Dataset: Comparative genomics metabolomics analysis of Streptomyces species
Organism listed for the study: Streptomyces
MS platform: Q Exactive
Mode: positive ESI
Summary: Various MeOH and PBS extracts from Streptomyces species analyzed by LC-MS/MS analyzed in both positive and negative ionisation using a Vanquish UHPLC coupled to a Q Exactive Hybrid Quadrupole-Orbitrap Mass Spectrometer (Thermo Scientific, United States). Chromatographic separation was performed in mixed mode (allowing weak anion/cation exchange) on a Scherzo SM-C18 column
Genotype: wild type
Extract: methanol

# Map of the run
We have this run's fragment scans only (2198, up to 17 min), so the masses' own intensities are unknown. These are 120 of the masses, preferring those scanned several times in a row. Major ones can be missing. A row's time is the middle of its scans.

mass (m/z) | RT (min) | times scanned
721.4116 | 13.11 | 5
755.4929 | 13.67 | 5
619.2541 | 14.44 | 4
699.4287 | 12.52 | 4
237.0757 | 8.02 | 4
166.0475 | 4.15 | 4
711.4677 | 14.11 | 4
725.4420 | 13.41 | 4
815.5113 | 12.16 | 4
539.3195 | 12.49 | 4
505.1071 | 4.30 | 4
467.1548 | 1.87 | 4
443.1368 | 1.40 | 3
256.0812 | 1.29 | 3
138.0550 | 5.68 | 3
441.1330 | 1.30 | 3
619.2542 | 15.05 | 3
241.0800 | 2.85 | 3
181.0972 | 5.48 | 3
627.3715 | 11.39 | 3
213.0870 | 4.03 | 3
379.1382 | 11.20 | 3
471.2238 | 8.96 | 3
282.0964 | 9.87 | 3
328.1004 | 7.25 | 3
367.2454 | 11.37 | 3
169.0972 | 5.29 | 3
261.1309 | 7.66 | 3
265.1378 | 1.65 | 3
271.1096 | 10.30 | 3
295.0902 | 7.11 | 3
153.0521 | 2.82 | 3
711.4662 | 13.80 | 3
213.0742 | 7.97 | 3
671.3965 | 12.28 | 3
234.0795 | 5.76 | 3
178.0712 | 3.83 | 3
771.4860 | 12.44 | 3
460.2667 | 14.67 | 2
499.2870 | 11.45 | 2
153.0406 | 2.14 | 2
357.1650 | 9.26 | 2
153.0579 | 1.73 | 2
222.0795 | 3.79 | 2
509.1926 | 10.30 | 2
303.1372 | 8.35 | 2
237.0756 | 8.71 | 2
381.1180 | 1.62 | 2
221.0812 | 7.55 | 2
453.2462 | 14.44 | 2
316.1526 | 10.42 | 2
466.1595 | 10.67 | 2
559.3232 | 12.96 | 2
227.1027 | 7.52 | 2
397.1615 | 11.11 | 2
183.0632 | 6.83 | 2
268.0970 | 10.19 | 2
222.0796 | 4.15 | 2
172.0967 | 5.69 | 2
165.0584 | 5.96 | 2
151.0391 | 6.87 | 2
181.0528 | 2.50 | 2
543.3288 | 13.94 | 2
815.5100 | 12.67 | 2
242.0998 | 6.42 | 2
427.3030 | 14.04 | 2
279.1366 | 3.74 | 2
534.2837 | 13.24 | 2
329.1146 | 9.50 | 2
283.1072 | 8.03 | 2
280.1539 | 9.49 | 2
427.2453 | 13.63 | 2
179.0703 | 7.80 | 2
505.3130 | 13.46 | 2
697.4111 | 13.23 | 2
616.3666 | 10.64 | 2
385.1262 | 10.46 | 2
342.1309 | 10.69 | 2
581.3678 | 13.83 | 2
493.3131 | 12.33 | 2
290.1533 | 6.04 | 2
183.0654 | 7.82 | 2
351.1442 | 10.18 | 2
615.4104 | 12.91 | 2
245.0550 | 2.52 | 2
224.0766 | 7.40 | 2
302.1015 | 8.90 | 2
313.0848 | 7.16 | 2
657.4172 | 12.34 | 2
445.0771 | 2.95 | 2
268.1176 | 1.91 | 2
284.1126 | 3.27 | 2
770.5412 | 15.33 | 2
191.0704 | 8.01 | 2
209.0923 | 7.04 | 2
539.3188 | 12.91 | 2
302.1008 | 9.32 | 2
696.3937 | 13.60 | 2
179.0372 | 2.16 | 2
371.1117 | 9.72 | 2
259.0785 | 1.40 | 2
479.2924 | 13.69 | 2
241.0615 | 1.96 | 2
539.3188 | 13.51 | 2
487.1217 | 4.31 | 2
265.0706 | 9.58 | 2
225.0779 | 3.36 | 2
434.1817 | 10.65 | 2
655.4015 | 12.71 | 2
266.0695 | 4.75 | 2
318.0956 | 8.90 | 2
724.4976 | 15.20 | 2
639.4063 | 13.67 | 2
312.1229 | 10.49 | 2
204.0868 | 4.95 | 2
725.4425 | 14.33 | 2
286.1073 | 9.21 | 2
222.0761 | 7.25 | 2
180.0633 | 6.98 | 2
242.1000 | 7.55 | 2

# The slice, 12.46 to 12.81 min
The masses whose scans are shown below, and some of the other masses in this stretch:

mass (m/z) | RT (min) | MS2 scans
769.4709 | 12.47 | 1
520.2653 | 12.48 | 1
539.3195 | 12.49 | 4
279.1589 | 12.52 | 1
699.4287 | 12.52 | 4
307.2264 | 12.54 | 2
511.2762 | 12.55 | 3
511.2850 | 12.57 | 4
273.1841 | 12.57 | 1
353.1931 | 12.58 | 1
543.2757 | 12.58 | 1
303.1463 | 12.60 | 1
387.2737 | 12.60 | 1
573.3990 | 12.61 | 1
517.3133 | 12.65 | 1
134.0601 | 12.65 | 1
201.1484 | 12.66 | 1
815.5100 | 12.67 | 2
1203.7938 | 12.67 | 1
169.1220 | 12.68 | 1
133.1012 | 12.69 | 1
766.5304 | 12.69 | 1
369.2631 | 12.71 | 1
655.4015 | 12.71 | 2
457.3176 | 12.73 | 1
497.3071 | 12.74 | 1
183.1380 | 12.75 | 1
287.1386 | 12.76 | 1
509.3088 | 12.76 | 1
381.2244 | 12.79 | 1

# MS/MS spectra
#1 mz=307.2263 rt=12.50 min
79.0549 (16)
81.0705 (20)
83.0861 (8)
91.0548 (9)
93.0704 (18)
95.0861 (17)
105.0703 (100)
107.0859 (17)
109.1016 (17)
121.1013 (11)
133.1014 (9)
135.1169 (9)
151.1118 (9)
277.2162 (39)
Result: Tentatively the lipid MG 16:3 (C19H32O4, [M+H-H2O]+). Confidence 0.54.
Annotated peaks:
79.0549 C6H7+
81.0705 C6H9+
83.0861 C6H11+
91.0548 C7H7+
93.0704 C7H9+
95.0861 C7H11+
105.0703 C8H9+
107.0859 C8H11+
109.1016 C8H13+
121.1013 C9H13+
133.1014 C10H13+
135.1169 C10H15+
151.1118 C10H15O+
277.2162 C18H29O2+ (CH2O lost)

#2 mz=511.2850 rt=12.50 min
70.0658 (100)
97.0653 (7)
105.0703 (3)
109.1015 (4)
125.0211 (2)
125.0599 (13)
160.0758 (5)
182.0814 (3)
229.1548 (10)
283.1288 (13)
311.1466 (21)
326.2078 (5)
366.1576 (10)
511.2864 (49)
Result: Low-mass fragments fit 125.0599 C7H9O2+, 97.0653 C6H9O+, 70.0658 C4H8N+.

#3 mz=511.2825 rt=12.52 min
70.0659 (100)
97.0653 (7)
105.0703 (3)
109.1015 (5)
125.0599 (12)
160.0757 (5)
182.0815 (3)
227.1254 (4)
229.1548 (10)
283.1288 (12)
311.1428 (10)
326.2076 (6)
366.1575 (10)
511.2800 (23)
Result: Low-mass fragments fit 125.0599 C7H9O2+, 97.0653 C6H9O+, 70.0659 C4H8N+.

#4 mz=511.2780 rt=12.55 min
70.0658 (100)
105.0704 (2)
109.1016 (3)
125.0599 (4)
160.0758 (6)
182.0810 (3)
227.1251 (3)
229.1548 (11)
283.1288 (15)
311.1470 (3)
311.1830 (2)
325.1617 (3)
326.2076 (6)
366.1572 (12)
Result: Ion C24H39N4O8+, likely [M+H]+ of C24H38N4O8; structure open. Confidence 0.92.
Annotated peaks:
70.0658 C4H8N+
160.0758 C10H10NO+
229.1548 C11H21N2O3+
283.1288 C13H19N2O5+
326.2076 C16H28N3O4+
366.1572 C21H22N2O4+•

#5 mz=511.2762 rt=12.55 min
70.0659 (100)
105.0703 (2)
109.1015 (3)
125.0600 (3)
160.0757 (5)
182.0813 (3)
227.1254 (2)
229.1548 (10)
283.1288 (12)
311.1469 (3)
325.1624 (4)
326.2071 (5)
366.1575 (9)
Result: Ion C24H39N4O8+, likely [M+H]+ of C24H38N4O8; structure open. Confidence 0.92.
Annotated peaks:
70.0659 C4H8N+
160.0757 C10H10NO+
229.1548 C11H21N2O3+
283.1288 C13H19N2O5+
325.1624 C12H25N2O8+
326.2071 C16H28N3O4+

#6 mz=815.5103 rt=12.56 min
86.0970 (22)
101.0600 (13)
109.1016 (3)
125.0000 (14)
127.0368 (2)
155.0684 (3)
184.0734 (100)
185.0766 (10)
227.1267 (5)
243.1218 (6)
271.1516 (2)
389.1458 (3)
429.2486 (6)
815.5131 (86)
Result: Low-mass fragments fit 101.0600 C5H9O2+, 86.0970 C5H12N+.

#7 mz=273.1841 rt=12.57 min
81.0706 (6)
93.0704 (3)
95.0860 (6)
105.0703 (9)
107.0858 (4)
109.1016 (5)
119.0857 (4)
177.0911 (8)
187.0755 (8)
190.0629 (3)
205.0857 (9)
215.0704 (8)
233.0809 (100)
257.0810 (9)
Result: Ion formula probably C18H25O2+. A better scan would help confirm this. Much of the strong signal is not assigned to this ion.

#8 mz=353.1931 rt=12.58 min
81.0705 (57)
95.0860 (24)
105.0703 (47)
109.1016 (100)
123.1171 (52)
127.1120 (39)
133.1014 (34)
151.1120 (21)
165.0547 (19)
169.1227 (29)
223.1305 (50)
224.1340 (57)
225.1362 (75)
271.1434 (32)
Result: Low-mass fragments fit 169.1227 C10H17O2+, 151.1120 C10H15O+, 133.1014 C10H13+, 127.1120 C8H15O+, 123.1171 C9H15+, 109.1016 C8H13+, 105.0703 C8H9+, 95.0860 C7H11+, 81.0705 C6H9+.

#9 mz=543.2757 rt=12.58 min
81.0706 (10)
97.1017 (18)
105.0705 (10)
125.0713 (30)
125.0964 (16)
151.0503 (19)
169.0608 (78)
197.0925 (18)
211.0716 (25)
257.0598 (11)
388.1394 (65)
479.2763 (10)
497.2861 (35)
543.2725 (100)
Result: Low-mass fragments fit 169.0608 C7H9N2O3+, 125.0964 C8H13O+, 125.0713 C6H9N2O+, 105.0705 C8H9+, 97.1017 C7H13+, 81.0706 C6H9+.

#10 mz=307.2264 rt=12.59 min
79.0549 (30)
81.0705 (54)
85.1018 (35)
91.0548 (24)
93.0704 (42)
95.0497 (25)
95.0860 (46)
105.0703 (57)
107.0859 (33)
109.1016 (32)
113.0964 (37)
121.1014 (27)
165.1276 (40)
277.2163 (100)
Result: Tentatively the lipid MG 16:3 (C19H32O4, [M+H-H2O]+). Confidence 0.54.
Annotated peaks:
79.0549 C6H7+
81.0705 C6H9+
85.1018 C6H13+
91.0548 C7H7+
93.0704 C7H9+
95.0497 C6H7O+
95.0860 C7H11+
105.0703 C8H9+
107.0859 C8H11+
109.1016 C8H13+
113.0964 C7H13O+
121.1014 C9H13+
165.1276 C11H17O+
277.2163 C18H29O2+ (CH2O lost)

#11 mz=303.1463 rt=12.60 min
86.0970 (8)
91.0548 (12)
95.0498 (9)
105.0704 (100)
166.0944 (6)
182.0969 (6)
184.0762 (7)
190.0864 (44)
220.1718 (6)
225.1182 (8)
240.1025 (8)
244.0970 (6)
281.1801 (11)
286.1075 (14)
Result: Low-mass fragments fit 105.0704 C8H9+, 95.0498 C6H7O+, 91.0548 C7H7+, 86.0970 C5H12N+.

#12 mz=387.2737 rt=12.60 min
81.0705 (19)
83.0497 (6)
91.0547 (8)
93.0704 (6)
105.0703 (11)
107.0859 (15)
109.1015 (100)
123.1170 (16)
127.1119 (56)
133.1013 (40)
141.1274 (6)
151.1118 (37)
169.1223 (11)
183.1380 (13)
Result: Ion formula probably C21H39O6+. Confidence 0.65.
Annotated peaks:
81.0705 C6H9+
83.0497 C5H7O+
91.0547 C7H7+
93.0704 C7H9+
105.0703 C8H9+
107.0859 C8H11+
109.1015 C8H13+
123.1170 C9H15+
127.1119 C8H15O+
133.1013 C10H13+
141.1274 C9H17O+
151.1118 C10H15O+
169.1223 C10H17O2+
183.1380 C11H19O2+

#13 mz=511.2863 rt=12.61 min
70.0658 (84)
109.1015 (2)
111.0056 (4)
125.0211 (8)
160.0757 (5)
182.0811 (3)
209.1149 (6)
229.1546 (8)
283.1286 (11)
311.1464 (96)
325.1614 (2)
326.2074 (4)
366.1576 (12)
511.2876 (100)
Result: Low-mass fragments fit 160.0757 C10H10NO+, 70.0658 C4H8N+.

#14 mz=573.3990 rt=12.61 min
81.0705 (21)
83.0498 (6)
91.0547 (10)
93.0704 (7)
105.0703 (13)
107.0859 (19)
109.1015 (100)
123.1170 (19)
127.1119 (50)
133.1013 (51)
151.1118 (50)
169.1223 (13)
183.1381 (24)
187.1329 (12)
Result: Candidate ion formulas, none certain: C31H57O9+ 0.73. The first would be C31H56O9 as [M+H]+. If C31H57O9+: assigned product ions: 187.1329 C10H19O3+, 183.1381 C11H19O2+, 169.1223 C10H17O2+, 151.1118 C10H15O+, 133.1013 C10H13+, 127.1119 C8H15O+, 123.1170 C9H15+, 109.1015 C8H13+, 107.0859 C8H11+, 105.0703 C8H9+, 93.0704 C7H9+, 91.0547 C7H7+, 83.0498 C5H7O+, 81.0705 C6H9+.

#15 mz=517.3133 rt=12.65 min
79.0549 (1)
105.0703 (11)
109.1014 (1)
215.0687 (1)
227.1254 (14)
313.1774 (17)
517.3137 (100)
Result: Candidate ion formulas, none certain: C28H46NaO7+ 0.59. The first would be C28H46O7 as [M+Na]+. If C28H46NaO7+: assigned ions: 313.1774 C18H26NaO3+, 227.1254 C10H20NaO4+, 109.1014 C8H13+, 105.0703 C8H9+.

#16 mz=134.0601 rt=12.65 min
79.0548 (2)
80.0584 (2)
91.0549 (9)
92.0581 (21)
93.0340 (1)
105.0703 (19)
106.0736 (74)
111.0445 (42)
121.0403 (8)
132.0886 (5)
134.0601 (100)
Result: Ion formula C8H8NO+; adduct and structure open.

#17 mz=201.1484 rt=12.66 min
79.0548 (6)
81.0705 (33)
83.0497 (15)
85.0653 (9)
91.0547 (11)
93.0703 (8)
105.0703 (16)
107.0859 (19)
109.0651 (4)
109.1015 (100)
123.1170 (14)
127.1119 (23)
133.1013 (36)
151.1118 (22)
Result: Ion formula C11H21O3+; adduct and structure open. Confidence 1.00.
Annotated peaks:
79.0548 C6H7+
81.0705 C6H9+
83.0497 C5H7O+
85.0653 C5H9O+
91.0547 C7H7+
93.0703 C7H9+
105.0703 C8H9+
107.0859 C8H11+
109.0651 C7H9O+
109.1015 C8H13+ (C3H8O3 lost)
123.1170 C9H15+ (C2H6O3 lost)
127.1119 C8H15O+ (C3H6O2 lost)
133.1013 C10H13+
151.1118 C10H15O+

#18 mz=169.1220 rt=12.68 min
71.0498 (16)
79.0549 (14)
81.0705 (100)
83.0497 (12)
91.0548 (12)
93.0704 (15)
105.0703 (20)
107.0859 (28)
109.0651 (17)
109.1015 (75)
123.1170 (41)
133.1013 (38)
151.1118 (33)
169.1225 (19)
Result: Ion formula C10H17O2+; adduct and structure open. Confidence 1.00.
Annotated peaks:
71.0498 C4H7O+ (C6H10O lost)
79.0549 C6H7+ (C4H10O2 lost)
81.0705 C6H9+ (C4H8O2 lost)
83.0497 C5H7O+ (C5H10O lost)
91.0548 C7H7+
93.0704 C7H9+ (C3H8O2 lost)
105.0703 C8H9+
107.0859 C8H11+ (C2H6O2 lost)
109.0651 C7H9O+ (C3H8O lost)
109.1015 C8H13+ (C2H4O2 lost)
123.1170 C9H15+ (CH2O2 lost)
133.1013 C10H13+ (2 H2O lost)
151.1118 C10H15O+ (H2O lost)
169.1225 C10H17O2+ (precursor)

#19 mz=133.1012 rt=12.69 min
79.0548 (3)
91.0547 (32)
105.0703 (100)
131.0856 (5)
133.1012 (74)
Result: Ion formula C10H13+; adduct and structure open. Confidence 1.00.
Annotated peaks:
91.0547 C7H7+ (C3H6 lost)
105.0703 C8H9+ (C2H4 lost)
133.1012 C10H13+ (precursor)

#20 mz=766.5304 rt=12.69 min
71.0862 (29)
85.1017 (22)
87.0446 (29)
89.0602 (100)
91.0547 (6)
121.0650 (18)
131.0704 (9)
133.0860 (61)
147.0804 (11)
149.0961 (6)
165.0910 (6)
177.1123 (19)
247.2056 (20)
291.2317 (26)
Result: Tentatively CCCCCCCCCc1ccc(OCCOCCOCCOCCOCCOCCOCCOCCOCCOCCOCCOCCO)cc1 or a related isomer (C39H72O13, [M+NH4]+). Confidence 0.52.
Annotated peaks:
71.0862 C5H11+
85.1017 C6H13+
87.0446 C4H7O2+
89.0602 C4H9O2+
91.0547 C7H7+
121.0650 C8H9O+
131.0704 C6H11O3+
133.0860 C6H13O3+
147.0804 C10H11O+
149.0961 C10H13O+
165.0910 C10H13O2+
177.1123 C8H17O4+
247.2056 C17H27O+
291.2317 C19H31O2+
Chance of each structure for C39H72O13 [M+NH4]+:
CCCCCCCCCc1ccc(OCCOCCOCCOCCOCCOCCOCCOCCOCCOCCOCCOCCO)cc1 (33%)
CCCCCCC(C)(C)c1ccc(OCCOCCOCCOCCOCCOCCOCCOCCOCCOCCOCCOCCO)cc1 (4%)
other (63%)

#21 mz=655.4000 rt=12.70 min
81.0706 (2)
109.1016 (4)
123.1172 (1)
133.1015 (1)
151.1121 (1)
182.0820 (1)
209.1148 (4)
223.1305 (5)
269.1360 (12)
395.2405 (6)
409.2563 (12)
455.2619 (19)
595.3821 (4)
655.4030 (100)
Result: Ion C33H60NaO11+, likely [M+Na]+ of C33H60O11; structure open. Confidence 0.98. Likely class: Fatty Acyls.
Annotated peaks:
81.0706 C6H9+
109.1016 C8H13+
123.1172 C9H15+
133.1015 C10H13+
151.1121 C10H15O+
209.1148 C10H18NaO3+
223.1305 C11H20NaO3+
269.1360 C12H22NaO5+
395.2405 C20H36NaO6+
409.2563 C21H38NaO6+
455.2619 C22H40NaO8+
595.3821 C31H56NaO9+ (C2H4O2 lost)
655.4030 C33H60NaO11+ (precursor)

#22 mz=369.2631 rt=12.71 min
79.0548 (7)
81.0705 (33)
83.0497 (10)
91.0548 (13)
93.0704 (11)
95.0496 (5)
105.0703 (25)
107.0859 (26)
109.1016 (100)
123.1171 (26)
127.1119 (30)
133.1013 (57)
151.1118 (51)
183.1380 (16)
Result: Ion formula C21H37O5+; adduct and structure open. Confidence 0.96.
Annotated peaks:
79.0548 C6H7+
81.0705 C6H9+
83.0497 C5H7O+
91.0548 C7H7+
93.0704 C7H9+
95.0496 C6H7O+
105.0703 C8H9+
107.0859 C8H11+
109.1016 C8H13+
123.1171 C9H15+
127.1119 C8H15O+
133.1013 C10H13+
151.1118 C10H15O+
183.1380 C11H19O2+

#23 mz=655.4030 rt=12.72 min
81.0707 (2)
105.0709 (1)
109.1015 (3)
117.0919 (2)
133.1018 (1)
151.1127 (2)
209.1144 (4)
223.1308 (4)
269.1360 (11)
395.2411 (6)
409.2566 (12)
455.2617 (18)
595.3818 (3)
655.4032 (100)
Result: Ion C33H60NaO11+, likely [M+Na]+ of C33H60O11; structure open. Confidence 0.97. Likely class: Fatty Acyls.
Annotated peaks:
81.0707 C6H9+
105.0709 C8H9+
109.1015 C8H13+
117.0919 C6H13O2+
133.1018 C10H13+
151.1127 C10H15O+
209.1144 C10H18NaO3+
223.1308 C11H20NaO3+
269.1360 C12H22NaO5+
395.2411 C20H36NaO6+
409.2566 C21H38NaO6+
455.2617 C22H40NaO8+
595.3818 C31H56NaO9+ (C2H4O2 lost)
655.4032 C33H60NaO11+ (precursor)

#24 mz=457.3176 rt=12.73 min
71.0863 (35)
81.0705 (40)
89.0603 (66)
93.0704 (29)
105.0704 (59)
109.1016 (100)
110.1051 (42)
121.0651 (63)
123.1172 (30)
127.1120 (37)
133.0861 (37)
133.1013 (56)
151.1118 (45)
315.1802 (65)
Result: Low-mass fragments fit 151.1118 C10H15O+, 133.1013 C10H13+, 133.0861 C6H13O3+, 127.1120 C8H15O+, 123.1172 C9H15+, 121.0651 C8H9O+, 109.1016 C8H13+, 105.0704 C8H9+, 93.0704 C7H9+, 89.0603 C4H9O2+, 81.0705 C6H9+, 71.0863 C5H11+.

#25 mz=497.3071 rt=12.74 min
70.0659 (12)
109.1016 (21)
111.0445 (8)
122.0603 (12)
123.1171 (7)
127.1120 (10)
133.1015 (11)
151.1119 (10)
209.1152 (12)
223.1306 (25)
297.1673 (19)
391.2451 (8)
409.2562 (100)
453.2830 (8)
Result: Low-mass fragments fit 151.1119 C10H15O+, 133.1015 C10H13+, 127.1120 C8H15O+, 123.1171 C9H15+, 122.0603 C7H8NO+, 111.0445 C6H7O2+, 109.1016 C8H13+, 70.0659 C4H8N+.

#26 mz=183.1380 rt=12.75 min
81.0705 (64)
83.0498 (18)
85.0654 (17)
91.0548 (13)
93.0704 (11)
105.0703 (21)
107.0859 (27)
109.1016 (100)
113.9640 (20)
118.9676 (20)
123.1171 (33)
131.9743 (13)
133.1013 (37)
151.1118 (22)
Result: Ion formula C11H19O2+; adduct and structure open. Confidence 1.00.
Annotated peaks:
81.0705 C6H9+
83.0498 C5H7O+
85.0654 C5H9O+ (C6H10O lost)
91.0548 C7H7+
93.0704 C7H9+ (C4H10O2 lost)
105.0703 C8H9+
107.0859 C8H11+ (C3H8O2 lost)
109.1016 C8H13+ (C3H6O2 lost)
123.1171 C9H15+ (C2H4O2 lost)
133.1013 C10H13+
151.1118 C10H15O+ (CH4O lost)

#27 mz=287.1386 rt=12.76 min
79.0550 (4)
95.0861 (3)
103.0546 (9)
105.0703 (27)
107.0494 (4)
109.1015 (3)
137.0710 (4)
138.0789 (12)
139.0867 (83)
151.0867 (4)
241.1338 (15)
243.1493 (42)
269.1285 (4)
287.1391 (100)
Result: Ion C16H19N2O3+, likely [M+H]+ of C16H18N2O3; structure open. Confidence 0.78.
Annotated peaks:
79.0550 C6H7+
95.0861 C7H11+
103.0546 C8H7+
105.0703 C8H9+
107.0494 C7H7O+
109.1015 C8H13+
137.0710 C7H9N2O+
138.0789 C7H10N2O+•
139.0867 C7H11N2O+
151.0867 C8H11N2O+
241.1338 C15H17N2O+ (CH2O2 lost)
243.1493 C15H19N2O+ (CO2 lost)
269.1285 C16H17N2O2+ (H2O lost)
287.1391 C16H19N2O3+ (precursor)

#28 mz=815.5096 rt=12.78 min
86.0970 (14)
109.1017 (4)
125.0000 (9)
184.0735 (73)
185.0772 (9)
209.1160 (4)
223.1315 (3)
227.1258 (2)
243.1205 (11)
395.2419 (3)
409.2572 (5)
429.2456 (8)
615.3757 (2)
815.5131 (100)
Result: Low-mass fragments fit 109.1017 C8H13+, 86.0970 C5H12N+.

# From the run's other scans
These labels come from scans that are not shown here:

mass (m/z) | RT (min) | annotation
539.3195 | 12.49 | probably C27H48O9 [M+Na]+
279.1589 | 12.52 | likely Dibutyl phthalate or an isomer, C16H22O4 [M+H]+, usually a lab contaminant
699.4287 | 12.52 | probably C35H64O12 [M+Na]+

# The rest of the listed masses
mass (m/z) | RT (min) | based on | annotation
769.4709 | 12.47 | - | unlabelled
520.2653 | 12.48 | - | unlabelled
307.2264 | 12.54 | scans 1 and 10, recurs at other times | tentatively MG 16:3, C19H32O4 [M+H-H2O]+ (perhaps background, or a peak's tail)
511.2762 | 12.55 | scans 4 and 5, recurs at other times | probably C24H38N4O8 [M+H]+ (perhaps background, or a peak's tail)
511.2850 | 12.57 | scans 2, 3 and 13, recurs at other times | unlabelled (perhaps background, or a peak's tail)
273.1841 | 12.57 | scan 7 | tentatively C18H25O2+ (the spectrum may be mixed)
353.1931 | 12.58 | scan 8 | unlabelled
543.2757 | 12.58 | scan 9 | unlabelled
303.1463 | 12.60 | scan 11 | unlabelled
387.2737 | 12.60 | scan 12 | tentatively C21H39O6+
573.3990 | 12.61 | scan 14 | unlabelled
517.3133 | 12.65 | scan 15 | unlabelled
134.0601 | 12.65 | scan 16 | probably C8H8NO+
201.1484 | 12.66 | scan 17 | C11H21O3+
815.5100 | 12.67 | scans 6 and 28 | unlabelled
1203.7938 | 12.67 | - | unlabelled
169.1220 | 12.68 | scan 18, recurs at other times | C10H17O2+ (perhaps background, or a peak's tail)
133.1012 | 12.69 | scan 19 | C10H13+
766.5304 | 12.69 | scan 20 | tentatively CCCCCCCCCc1ccc(OCCOCCOCCOCCOCCOCCOCCOCCOCCOCCOCCOCCO)cc1 or an isomer, C39H72O13 [M+NH4]+, usually a lab contaminant
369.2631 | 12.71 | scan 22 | C21H37O5+
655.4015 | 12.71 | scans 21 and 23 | probably C33H60O11 [M+Na]+
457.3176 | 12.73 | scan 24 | unlabelled
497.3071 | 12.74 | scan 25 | unlabelled
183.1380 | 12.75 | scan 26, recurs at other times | C11H19O2+ (perhaps background, or a peak's tail)
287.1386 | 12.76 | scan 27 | probably C16H18N2O3 [M+H]+
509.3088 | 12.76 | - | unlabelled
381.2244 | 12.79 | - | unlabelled